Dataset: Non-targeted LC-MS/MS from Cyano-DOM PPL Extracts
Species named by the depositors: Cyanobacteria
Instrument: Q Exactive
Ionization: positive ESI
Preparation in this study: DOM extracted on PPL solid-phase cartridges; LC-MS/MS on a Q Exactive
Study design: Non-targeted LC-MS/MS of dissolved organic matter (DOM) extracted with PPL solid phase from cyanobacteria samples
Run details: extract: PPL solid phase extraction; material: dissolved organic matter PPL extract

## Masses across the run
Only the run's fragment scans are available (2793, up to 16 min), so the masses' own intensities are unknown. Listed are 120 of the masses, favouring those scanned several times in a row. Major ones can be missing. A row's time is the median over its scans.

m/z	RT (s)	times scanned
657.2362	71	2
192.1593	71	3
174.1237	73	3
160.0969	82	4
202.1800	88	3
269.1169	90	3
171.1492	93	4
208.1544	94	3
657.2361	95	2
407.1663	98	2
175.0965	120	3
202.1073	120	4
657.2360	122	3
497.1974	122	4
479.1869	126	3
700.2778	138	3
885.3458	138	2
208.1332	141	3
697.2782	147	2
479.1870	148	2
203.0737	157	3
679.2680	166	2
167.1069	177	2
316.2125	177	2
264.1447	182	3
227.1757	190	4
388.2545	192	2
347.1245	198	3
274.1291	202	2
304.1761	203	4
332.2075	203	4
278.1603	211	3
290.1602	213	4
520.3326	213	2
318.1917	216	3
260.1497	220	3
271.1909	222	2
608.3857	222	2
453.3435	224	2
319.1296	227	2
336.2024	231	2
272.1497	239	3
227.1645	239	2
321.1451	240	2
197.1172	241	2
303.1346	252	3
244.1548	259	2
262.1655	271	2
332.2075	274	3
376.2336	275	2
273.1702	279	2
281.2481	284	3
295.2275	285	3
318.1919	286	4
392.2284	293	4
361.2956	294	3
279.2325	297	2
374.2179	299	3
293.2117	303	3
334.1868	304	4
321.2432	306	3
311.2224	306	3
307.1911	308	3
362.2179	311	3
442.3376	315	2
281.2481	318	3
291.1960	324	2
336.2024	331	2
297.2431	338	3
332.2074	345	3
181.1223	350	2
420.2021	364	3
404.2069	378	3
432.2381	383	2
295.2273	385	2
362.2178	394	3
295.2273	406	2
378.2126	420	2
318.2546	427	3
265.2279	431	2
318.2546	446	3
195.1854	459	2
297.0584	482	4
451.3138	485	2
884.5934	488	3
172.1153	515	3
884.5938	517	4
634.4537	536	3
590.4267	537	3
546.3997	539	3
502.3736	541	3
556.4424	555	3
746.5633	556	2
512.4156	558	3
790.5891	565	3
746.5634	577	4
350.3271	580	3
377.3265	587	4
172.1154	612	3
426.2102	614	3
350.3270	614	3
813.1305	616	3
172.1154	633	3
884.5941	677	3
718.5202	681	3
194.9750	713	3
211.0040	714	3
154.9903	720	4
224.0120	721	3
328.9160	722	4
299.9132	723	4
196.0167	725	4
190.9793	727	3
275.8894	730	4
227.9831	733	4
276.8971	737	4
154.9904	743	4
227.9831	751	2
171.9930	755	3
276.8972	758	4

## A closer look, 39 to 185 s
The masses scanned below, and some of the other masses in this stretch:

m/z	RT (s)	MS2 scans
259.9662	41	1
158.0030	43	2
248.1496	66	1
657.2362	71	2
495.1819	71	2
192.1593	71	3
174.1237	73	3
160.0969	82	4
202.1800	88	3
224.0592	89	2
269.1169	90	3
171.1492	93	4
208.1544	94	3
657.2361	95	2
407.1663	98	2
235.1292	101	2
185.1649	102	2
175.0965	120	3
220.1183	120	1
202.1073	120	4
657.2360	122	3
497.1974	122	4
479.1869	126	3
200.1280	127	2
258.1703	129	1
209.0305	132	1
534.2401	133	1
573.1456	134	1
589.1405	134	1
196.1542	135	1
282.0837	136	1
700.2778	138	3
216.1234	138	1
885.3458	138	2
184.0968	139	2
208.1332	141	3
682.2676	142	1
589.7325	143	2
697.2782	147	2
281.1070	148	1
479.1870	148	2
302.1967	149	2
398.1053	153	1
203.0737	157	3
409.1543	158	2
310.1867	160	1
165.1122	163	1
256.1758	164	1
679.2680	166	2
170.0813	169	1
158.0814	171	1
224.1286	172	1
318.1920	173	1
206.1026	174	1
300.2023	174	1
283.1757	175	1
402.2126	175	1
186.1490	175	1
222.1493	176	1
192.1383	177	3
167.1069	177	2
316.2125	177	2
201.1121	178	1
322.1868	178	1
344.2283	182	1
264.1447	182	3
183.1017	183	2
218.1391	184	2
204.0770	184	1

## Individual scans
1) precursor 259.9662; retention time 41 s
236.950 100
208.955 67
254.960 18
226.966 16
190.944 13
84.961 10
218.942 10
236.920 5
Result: Reads as inorganic or metal-containing ion.

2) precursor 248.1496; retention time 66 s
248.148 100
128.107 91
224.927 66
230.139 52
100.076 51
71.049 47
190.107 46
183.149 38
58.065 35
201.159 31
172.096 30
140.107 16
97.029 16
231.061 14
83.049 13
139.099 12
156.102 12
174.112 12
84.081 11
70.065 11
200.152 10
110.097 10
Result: Best ion formula, uncertain: C11H22NO5+.
Annotated peaks:
248.148 = C11H22NO5+ precursor
230.139 = C11H20NO4+ loss of H2O
190.107 = C8H16NO4+ loss of C3H6O
174.112 = C8H16NO3+ loss of C3H6O2
172.096 = C8H14NO3+ loss of C3H8O2
156.102 = C8H14NO2+ loss of C3H8O3
140.107 = C8H14NO+
128.107 = C7H14NO+
110.097 = C7H12N+
100.076 = C5H10NO+
97.029 = C5H5O2+
84.081 = C5H10N+
83.049 = C5H7O+
71.049 = C4H7O+
70.065 = C4H8N+
58.065 = C3H8N+

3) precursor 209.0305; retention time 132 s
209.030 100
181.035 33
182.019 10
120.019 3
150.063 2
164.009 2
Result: [M+H]+ of C7H4N4O4; a weak lead is 2,4-dihydroxy-6-pteridinecarboxylic acid, O=C(O)c1cnc2[nH]c(=O)[nH]c(=O)c2n1 or something close to it.
Possible structures for C7H4N4O4 [M+H]+ (probability):
2,4-dihydroxy-6-pteridinecarboxylic acid, O=C(O)c1cnc2[nH]c(=O)[nH]c(=O)c2n1 0.41
2,4-dioxo-1H-pteridine-7-carboxylic acid, O=C(O)c1cnc2c(=O)[nH]c(=O)[nH]c2n1 0.21
4,7-dioxo-3,8-dihydropteridine-6-carboxylic acid, O=C(O)c1nc2c(=O)[nH]cnc2[nH]c1=O 0.04
not listed 0.34
Annotated peaks:
209.030 = C7H5N4O4+ precursor
182.019 = C6H4N3O4+ loss of HCN
181.035 = C6H5N4O3+ loss of CO

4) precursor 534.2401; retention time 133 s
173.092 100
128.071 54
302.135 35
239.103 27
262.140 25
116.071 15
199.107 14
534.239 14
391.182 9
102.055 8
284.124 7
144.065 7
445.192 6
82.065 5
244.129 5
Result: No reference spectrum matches. No confident formula. By mass alone: 173.092 C7H13N2O3+, 144.065 C6H10NO3+, 116.071 C5H10NO2+, 102.055 C4H8NO2+, 82.065 C5H8N+.

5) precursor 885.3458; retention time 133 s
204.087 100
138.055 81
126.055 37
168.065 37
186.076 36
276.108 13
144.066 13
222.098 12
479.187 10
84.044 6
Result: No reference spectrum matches. No confident formula. By mass alone: 144.066 C6H10NO3+, 84.044 C4H6NO+.

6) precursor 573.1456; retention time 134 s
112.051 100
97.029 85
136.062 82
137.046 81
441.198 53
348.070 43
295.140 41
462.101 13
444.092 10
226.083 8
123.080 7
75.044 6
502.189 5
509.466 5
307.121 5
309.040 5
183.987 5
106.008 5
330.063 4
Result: Likely formula C19H25N8O11P ([M+H]+, ion C19H26N8O11P+).
Possible structures for C19H25N8O11P [M+H]+ (probability):
Nc1ccn(C2OC(COP(=O)(O)OC3C(CO)OC(n4cnc5c(N)ncnc54)C3O)C(O)C2O)c(=O)n1 0.06
CpA, Nc1ccn(C2OC(CO)C(OP(=O)(O)OCC3OC(n4cnc5c(N)ncnc54)C(O)C3O)C2O)c(=O)n1 0.04
not listed 0.90
Annotated peaks:
136.062 = C5H6N5+
112.051 = C4H6N3O+
97.029 = C5H5O2+
75.044 = C3H7O2+

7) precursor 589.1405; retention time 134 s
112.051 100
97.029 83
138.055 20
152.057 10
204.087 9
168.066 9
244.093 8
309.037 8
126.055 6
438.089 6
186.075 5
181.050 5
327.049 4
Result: [M+H]+ of C19H25N8O12P; a weak lead is Nc1ccn(C2OC(COP(=O)(O)OC3C(CO)OC(n4cnc5c(=O)[nH]c(N)nc54)C3O)C(O)C2O)c(=O)n1 or something close to it. Likely class: Pyrimidine nucleotides.
Possible structures for C19H25N8O12P [M+H]+ (probability):
Nc1ccn(C2OC(COP(=O)(O)OC3C(CO)OC(n4cnc5c(=O)[nH]c(N)nc54)C3O)C(O)C2O)c(=O)n1 0.16
Nc1ccn(C2OC(CO)C(OP(=O)(O)OCC3OC(n4cnc5c(=O)[nH]c(N)nc54)C(O)C3O)C2O)c(=O)n1 0.06
N=c1ccn(C2OC(CO)C(O)C2OP(=O)(O)OCC2OC(n3cnc4c(O)nc(=N)[nH]c43)C(O)C2O)c(O)n1 0.03
not listed 0.75
Annotated peaks:
168.066 = C8H10NO3+
152.057 = C5H6N5O+
126.055 = C6H8NO2+
112.051 = C4H6N3O+
97.029 = C5H5O2+

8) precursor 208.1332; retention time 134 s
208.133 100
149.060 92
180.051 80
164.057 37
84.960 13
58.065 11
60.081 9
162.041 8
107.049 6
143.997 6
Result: Best ion formula, uncertain: C12H18NO2+.

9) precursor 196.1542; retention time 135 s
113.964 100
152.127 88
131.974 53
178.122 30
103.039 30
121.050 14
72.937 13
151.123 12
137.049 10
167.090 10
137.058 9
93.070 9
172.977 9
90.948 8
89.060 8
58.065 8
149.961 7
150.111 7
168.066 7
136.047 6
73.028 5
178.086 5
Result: Reads as inorganic or metal-containing ion. A better scan would help confirm this.

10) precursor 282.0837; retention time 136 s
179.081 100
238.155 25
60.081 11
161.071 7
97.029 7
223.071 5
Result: Likely formula C10H11N5O5 ([M+H]+, ion C10H12N5O5+). A better scan would help confirm this.
Possible structures (probability):
Nc1nc2c(nc3n2C2OC(CO3)C(O)C2O)c(=O)[nH]1 as [M+H]+ 0.14
8-hydroxyguanosine, Nc1nc2c([nH]c(=O)n2C2OC(CO)C(O)C2O)c(=O)[nH]1 as [M+H-H2O]+ 0.11
not listed 0.75
Annotated peaks:
179.081 = C9H11N2O2+
161.071 = C9H9N2O+
97.029 = C5H5O2+

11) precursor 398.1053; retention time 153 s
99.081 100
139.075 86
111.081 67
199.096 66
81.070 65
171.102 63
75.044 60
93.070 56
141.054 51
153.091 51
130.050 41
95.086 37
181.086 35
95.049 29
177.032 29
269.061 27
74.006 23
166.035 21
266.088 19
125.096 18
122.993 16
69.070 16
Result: Best ion formula, uncertain: C15H21NNaO10+. Another ion of the same compound would help confirm this.
Annotated peaks:
266.088 = C9H16NO8+
199.096 = C10H15O4+
181.086 = C10H13O3+
171.102 = C9H15O3+
166.035 = C4H8NO6+
153.091 = C9H13O2+
141.054 = C7H9O3+
139.075 = C8H11O2+
130.050 = C5H8NO3+
125.096 = C8H13O+
111.081 = C7H11O+
99.081 = C6H11O+
95.086 = C7H11+
95.049 = C6H7O+
93.070 = C7H9+
81.070 = C6H9+
75.044 = C3H7O2+
69.070 = C5H9+

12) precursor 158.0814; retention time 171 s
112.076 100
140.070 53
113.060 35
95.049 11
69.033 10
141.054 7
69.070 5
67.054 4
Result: The ion is C7H12NO3+.
Annotated peaks:
141.054 = C7H9O3+ loss of NH3
140.070 = C7H10NO2+ loss of H2O
113.060 = C6H9O2+ loss of CH3NO
112.076 = C6H10NO+ loss of CH2O2
95.049 = C6H7O+ loss of CH5NO2
69.070 = C5H9+ loss of C2H3NO3
69.033 = C4H5O+ loss of C3H7NO2
67.054 = C5H7+ loss of C2H5NO3

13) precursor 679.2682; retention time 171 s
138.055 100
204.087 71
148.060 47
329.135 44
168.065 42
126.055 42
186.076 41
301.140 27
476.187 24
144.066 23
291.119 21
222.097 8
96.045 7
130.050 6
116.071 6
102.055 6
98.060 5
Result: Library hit: (NAG)(anNAM)-Ae; C27H42N4O16; [M+H]+; CC(=O)NC1C(OC2C3COC(O3)C(NC(C)=O)C2OC(C)C(=O)NC(C)C(=O)NC(CCC(=O)O)C(=O)O)OC(CO)C(O)C1O. Belongs to Organic acids and derivatives / Carboxylic acids and derivatives.
Annotated peaks:
301.140 = C13H21N2O6+
291.119 = C11H19N2O7+ (*OC(C)C(=O)NC(C)C(=O)NC(CCC(=O)O)C(=O)O)
204.087 = C8H14NO5+ HexNAc oxonium
186.076 = C8H12NO4+
168.065 = C8H10NO3+
148.060 = C5H10NO4+ (*NC(CCC(=O)O)C(=O)O)
144.066 = C6H10NO3+
138.055 = C7H8NO2+
130.050 = C5H8NO3+
126.055 = C6H8NO2+
116.071 = C5H10NO2+
102.055 = C4H8NO2+
98.060 = C5H8NO+
96.045 = C5H6NO+

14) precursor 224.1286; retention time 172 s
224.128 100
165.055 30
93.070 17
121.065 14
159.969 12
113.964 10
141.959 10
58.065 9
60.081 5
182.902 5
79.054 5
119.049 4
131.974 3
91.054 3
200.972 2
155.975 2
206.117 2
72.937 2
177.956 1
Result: The ion is C12H18NO3+.
Annotated peaks:
224.128 = C12H18NO3+ precursor
206.117 = C12H16NO2+ loss of H2O
165.055 = C9H9O3+ loss of C3H9N
121.065 = C8H9O+
119.049 = C8H7O+
93.070 = C7H9+
91.054 = C7H7+
79.054 = C6H7+
60.081 = C3H10N+
58.065 = C3H8N+

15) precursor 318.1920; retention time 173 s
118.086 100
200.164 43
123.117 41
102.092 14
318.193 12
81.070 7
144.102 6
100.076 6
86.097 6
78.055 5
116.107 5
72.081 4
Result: The ion is C15H28NO6+.
Annotated peaks:
318.193 = C15H28NO6+ precursor
200.164 = C11H22NO2+
144.102 = C7H14NO2+
123.117 = C9H15+
118.086 = C5H12NO2+
116.107 = C6H14NO+
102.092 = C5H12NO+
100.076 = C5H10NO+
86.097 = C5H12N+
81.070 = C6H9+
78.055 = C2H8NO2+
72.081 = C4H10N+

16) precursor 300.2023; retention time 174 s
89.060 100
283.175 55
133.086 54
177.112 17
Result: Best structure, with high confidence: Hexaethylene glycol, OCCOCCOCCOCCOCCOCCO (C12H26O7, [M+NH4]+). Likely class: Organooxygen compounds.
Possible structures for C12H26O7 [M+NH4]+ (probability):
Hexaethylene glycol, OCCOCCOCCOCCOCCOCCO 0.95
not listed 0.05
Annotated peaks:
283.175 = C12H27O7+ loss of NH3
133.086 = C6H13O3+ (*CCOCCOCCO)
89.060 = C4H9O2+ (*CCOCCO)

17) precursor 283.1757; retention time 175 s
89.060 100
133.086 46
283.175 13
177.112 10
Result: Comes out with scan 16, and the two masses fit one molecule, C12H26O7, as [M+NH4]+ there and [M+H]+ here. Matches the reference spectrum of Hexaethylene glycol. Formula C12H26O7, ion [M+H]+, structure OCCOCCOCCOCCOCCOCCO. Compound class: Organic oxygen compounds > Organooxygen compounds.
Annotated peaks:
283.175 = C12H27O7+ precursor
177.112 = C8H17O4+ (*CCOCCOCCOCCO)
133.086 = C6H13O3+ (*CCOCCOCCO)
89.060 = C4H9O2+ (*CCOCCO)

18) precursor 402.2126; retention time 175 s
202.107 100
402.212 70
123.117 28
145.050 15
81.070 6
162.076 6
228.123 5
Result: Likely formula C19H31NO8 ([M+H]+, ion C19H32NO8+). Likely class: Carboxylic acids and derivatives.
Possible structures for C19H31NO8 [M+H]+ (probability):
CC1(C)CC(OC(=O)CCC(=O)O)CC(C)(C)N1CCOC(=O)CCC(=O)O (in silico) 0.22
not listed 0.78
Annotated peaks:
402.212 = C19H32NO8+ precursor
228.123 = C11H18NO4+
202.107 = C9H16NO4+
162.076 = C6H12NO4+
145.050 = C6H9O4+
123.117 = C9H15+
81.070 = C6H9+

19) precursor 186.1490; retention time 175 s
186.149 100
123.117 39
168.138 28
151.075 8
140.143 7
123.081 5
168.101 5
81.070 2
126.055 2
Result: Likely formula C10H19NO2 ([M+H]+, ion C10H20NO2+).
Annotated peaks:
186.149 = C10H20NO2+ precursor
168.138 = C10H18NO+ loss of H2O
140.143 = C9H18N+ loss of CH2O2
123.117 = C9H15+ loss of CH5NO2
123.081 = C8H11O+
81.070 = C6H9+

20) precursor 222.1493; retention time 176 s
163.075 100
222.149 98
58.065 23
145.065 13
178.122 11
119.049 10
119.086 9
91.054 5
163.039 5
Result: The ion is C13H20NO2+.
Annotated peaks:
222.149 = C13H20NO2+ precursor
178.122 = C11H16NO+ loss of C2H4O
163.075 = C10H11O2+ loss of C3H9N
145.065 = C10H9O+
119.086 = C9H11+
119.049 = C8H7O+
91.054 = C7H7+
58.065 = C3H8N+

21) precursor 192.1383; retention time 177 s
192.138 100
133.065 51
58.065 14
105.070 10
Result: The ion is C12H18NO+.
Annotated peaks:
192.138 = C12H18NO+ precursor
133.065 = C9H9O+ loss of C3H9N
105.070 = C8H9+ loss of C4H9NO
58.065 = C3H8N+

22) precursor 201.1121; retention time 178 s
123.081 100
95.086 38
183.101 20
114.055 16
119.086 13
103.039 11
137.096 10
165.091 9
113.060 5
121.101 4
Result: The ion is C10H17O4+.
Annotated peaks:
183.101 = C10H15O3+ loss of H2O
165.091 = C10H13O2+ loss of 2 H2O
137.096 = C9H13O+ loss of CH2O2 + H2O
123.081 = C8H11O+ loss of C2H6O3
121.101 = C9H13+ loss of CH4O4
119.086 = C9H11+
113.060 = C6H9O2+ loss of C4H8O2
103.039 = C4H7O3+ loss of C6H10O
95.086 = C7H11+

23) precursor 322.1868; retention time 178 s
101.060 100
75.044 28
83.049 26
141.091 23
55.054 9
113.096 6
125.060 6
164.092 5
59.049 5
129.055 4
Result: Likely formula C14H24O7 ([M+NH4]+, ion C14H28NO7+).
Annotated peaks:
164.092 = C6H14NO4+
141.091 = C8H13O2+
129.055 = C6H9O3+
125.060 = C7H9O2+
113.096 = C7H13O+
101.060 = C5H9O2+
83.049 = C5H7O+
75.044 = C3H7O2+
59.049 = C3H7O+
55.054 = C4H7+

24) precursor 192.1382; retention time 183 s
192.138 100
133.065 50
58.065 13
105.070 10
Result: The ion is C12H18NO+.
Annotated peaks:
192.138 = C12H18NO+ precursor
133.065 = C9H9O+ loss of C3H9N
105.070 = C8H9+ loss of C4H9NO
58.065 = C3H8N+

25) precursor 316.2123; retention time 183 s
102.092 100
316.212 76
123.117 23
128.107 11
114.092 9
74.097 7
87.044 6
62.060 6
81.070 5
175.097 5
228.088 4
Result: Likely formula C16H29NO5 ([M+H]+, ion C16H30NO5+).
Annotated peaks:
316.212 = C16H30NO5+ precursor
175.097 = C8H15O4+
128.107 = C7H14NO+
123.117 = C9H15+
114.092 = C6H12NO+
102.092 = C5H12NO+
87.044 = C4H7O2+
81.070 = C6H9+
74.097 = C4H12N+
62.060 = C2H8NO+

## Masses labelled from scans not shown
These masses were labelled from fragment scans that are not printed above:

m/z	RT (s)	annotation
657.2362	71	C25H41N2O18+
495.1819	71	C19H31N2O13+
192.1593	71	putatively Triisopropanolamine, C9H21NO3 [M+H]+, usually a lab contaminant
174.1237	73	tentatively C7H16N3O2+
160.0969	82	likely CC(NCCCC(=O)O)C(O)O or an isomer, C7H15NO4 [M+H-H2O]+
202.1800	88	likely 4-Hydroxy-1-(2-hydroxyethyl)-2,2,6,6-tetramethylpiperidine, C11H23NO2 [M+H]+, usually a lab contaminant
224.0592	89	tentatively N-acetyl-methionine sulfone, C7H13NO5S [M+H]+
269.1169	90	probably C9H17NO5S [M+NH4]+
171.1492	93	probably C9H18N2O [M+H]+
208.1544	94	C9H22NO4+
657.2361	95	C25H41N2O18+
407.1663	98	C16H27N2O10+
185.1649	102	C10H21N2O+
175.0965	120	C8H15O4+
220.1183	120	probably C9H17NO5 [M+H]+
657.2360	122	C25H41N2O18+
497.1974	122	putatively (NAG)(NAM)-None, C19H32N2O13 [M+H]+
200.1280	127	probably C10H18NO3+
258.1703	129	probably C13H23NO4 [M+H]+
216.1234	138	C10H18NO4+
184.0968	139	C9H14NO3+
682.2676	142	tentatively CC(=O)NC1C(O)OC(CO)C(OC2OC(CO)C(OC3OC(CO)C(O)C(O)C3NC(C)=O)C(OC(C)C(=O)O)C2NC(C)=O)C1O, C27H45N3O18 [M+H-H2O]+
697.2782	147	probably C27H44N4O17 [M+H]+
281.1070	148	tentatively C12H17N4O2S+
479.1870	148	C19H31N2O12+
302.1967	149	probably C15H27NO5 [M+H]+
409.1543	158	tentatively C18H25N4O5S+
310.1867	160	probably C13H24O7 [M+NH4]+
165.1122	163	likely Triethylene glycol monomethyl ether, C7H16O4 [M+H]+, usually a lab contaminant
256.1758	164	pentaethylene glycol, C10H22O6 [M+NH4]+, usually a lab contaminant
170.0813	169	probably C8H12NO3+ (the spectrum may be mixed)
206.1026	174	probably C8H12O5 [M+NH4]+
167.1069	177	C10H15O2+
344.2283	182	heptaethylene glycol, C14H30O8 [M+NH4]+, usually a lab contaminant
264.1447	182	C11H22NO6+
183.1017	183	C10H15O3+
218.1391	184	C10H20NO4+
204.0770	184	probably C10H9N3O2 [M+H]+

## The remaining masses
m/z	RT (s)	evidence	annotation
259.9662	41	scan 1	probably an inorganic or metal-containing ion
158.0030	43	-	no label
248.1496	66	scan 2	tentatively C11H22NO5+
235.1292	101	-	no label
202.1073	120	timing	probably [M+H-H2O]+ of the molecule that gives 220.1183 (C9H17NO5)
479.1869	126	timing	probably [M+H-H2O]+ of the molecule that gives 497.1974 (putatively (NAG)(NAM)-None)
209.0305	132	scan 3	tentatively 2,4-dihydroxy-6-pteridinecarboxylic acid or an isomer, C7H4N4O4 [M+H]+
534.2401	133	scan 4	no label
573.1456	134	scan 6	probably C19H25N8O11P [M+H]+
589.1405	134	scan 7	tentatively Nc1ccn(C2OC(COP(=O)(O)OC3C(CO)OC(n4cnc5c(=O)[nH]c(N)nc54)C3O)C(O)C2O)c(=O)n1 or an isomer, C19H25N8O12P [M+H]+
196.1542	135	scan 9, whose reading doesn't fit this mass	no label
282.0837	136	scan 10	probably C10H11N5O5 [M+H]+
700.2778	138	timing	probably [M+H]+ of the molecule that gives 682.2676 (C27H45N3O18)
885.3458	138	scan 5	no label
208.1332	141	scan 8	tentatively C12H18NO2+
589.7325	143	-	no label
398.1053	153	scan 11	tentatively C15H21NNaO10+
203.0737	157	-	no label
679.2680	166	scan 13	putatively (NAG)(anNAM)-Ae, C27H42N4O16 [M+H]+
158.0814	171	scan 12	C7H12NO3+
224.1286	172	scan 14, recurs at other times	C12H18NO3+ (perhaps background, or a peak's tail)
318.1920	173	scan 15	C15H28NO6+
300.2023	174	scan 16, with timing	probably [M+NH4]+ of the molecule that gives 283.1757 (putatively Hexaethylene glycol), usually a lab contaminant
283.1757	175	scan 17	putatively Hexaethylene glycol, C12H26O7 [M+H]+, usually a lab contaminant
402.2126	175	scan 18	probably C19H31NO8 [M+H]+
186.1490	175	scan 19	probably C10H19NO2 [M+H]+
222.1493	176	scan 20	C13H20NO2+
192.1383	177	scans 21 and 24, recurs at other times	C12H18NO+ (perhaps background, or a peak's tail)
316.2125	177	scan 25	probably C16H29NO5 [M+H]+
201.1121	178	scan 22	C10H17O4+
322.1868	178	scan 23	probably C14H24O7 [M+NH4]+

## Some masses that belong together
- At 120 s, 2 masses probably come from one molecule, C9H17NO5: 220.1183 [M+H]+ and 202.1073 [M+H-H2O]+.
- At 122 s, 2 masses probably come from one molecule, putatively (NAG)(NAM)-None (C19H32N2O13): 497.1974 [M+H]+ and 479.1869 [M+H-H2O]+.
- At 142 s, 2 masses probably come from one molecule, tentatively CC(=O)NC1C(O)OC(CO)C(OC2OC(CO)C(OC3OC(CO)C(O)C(O)C3NC(C)=O)C(OC(C)C(=O)O)C2NC(C)=O)C1O (C27H45N3O18): 682.2676 [M+H-H2O]+ and 700.2778 [M+H]+.
- At 175 s, 2 masses probably come from one molecule, putatively Hexaethylene glycol (C12H26O7), usually a lab contaminant: 283.1757 [M+H]+ and 300.2023 [M+NH4]+.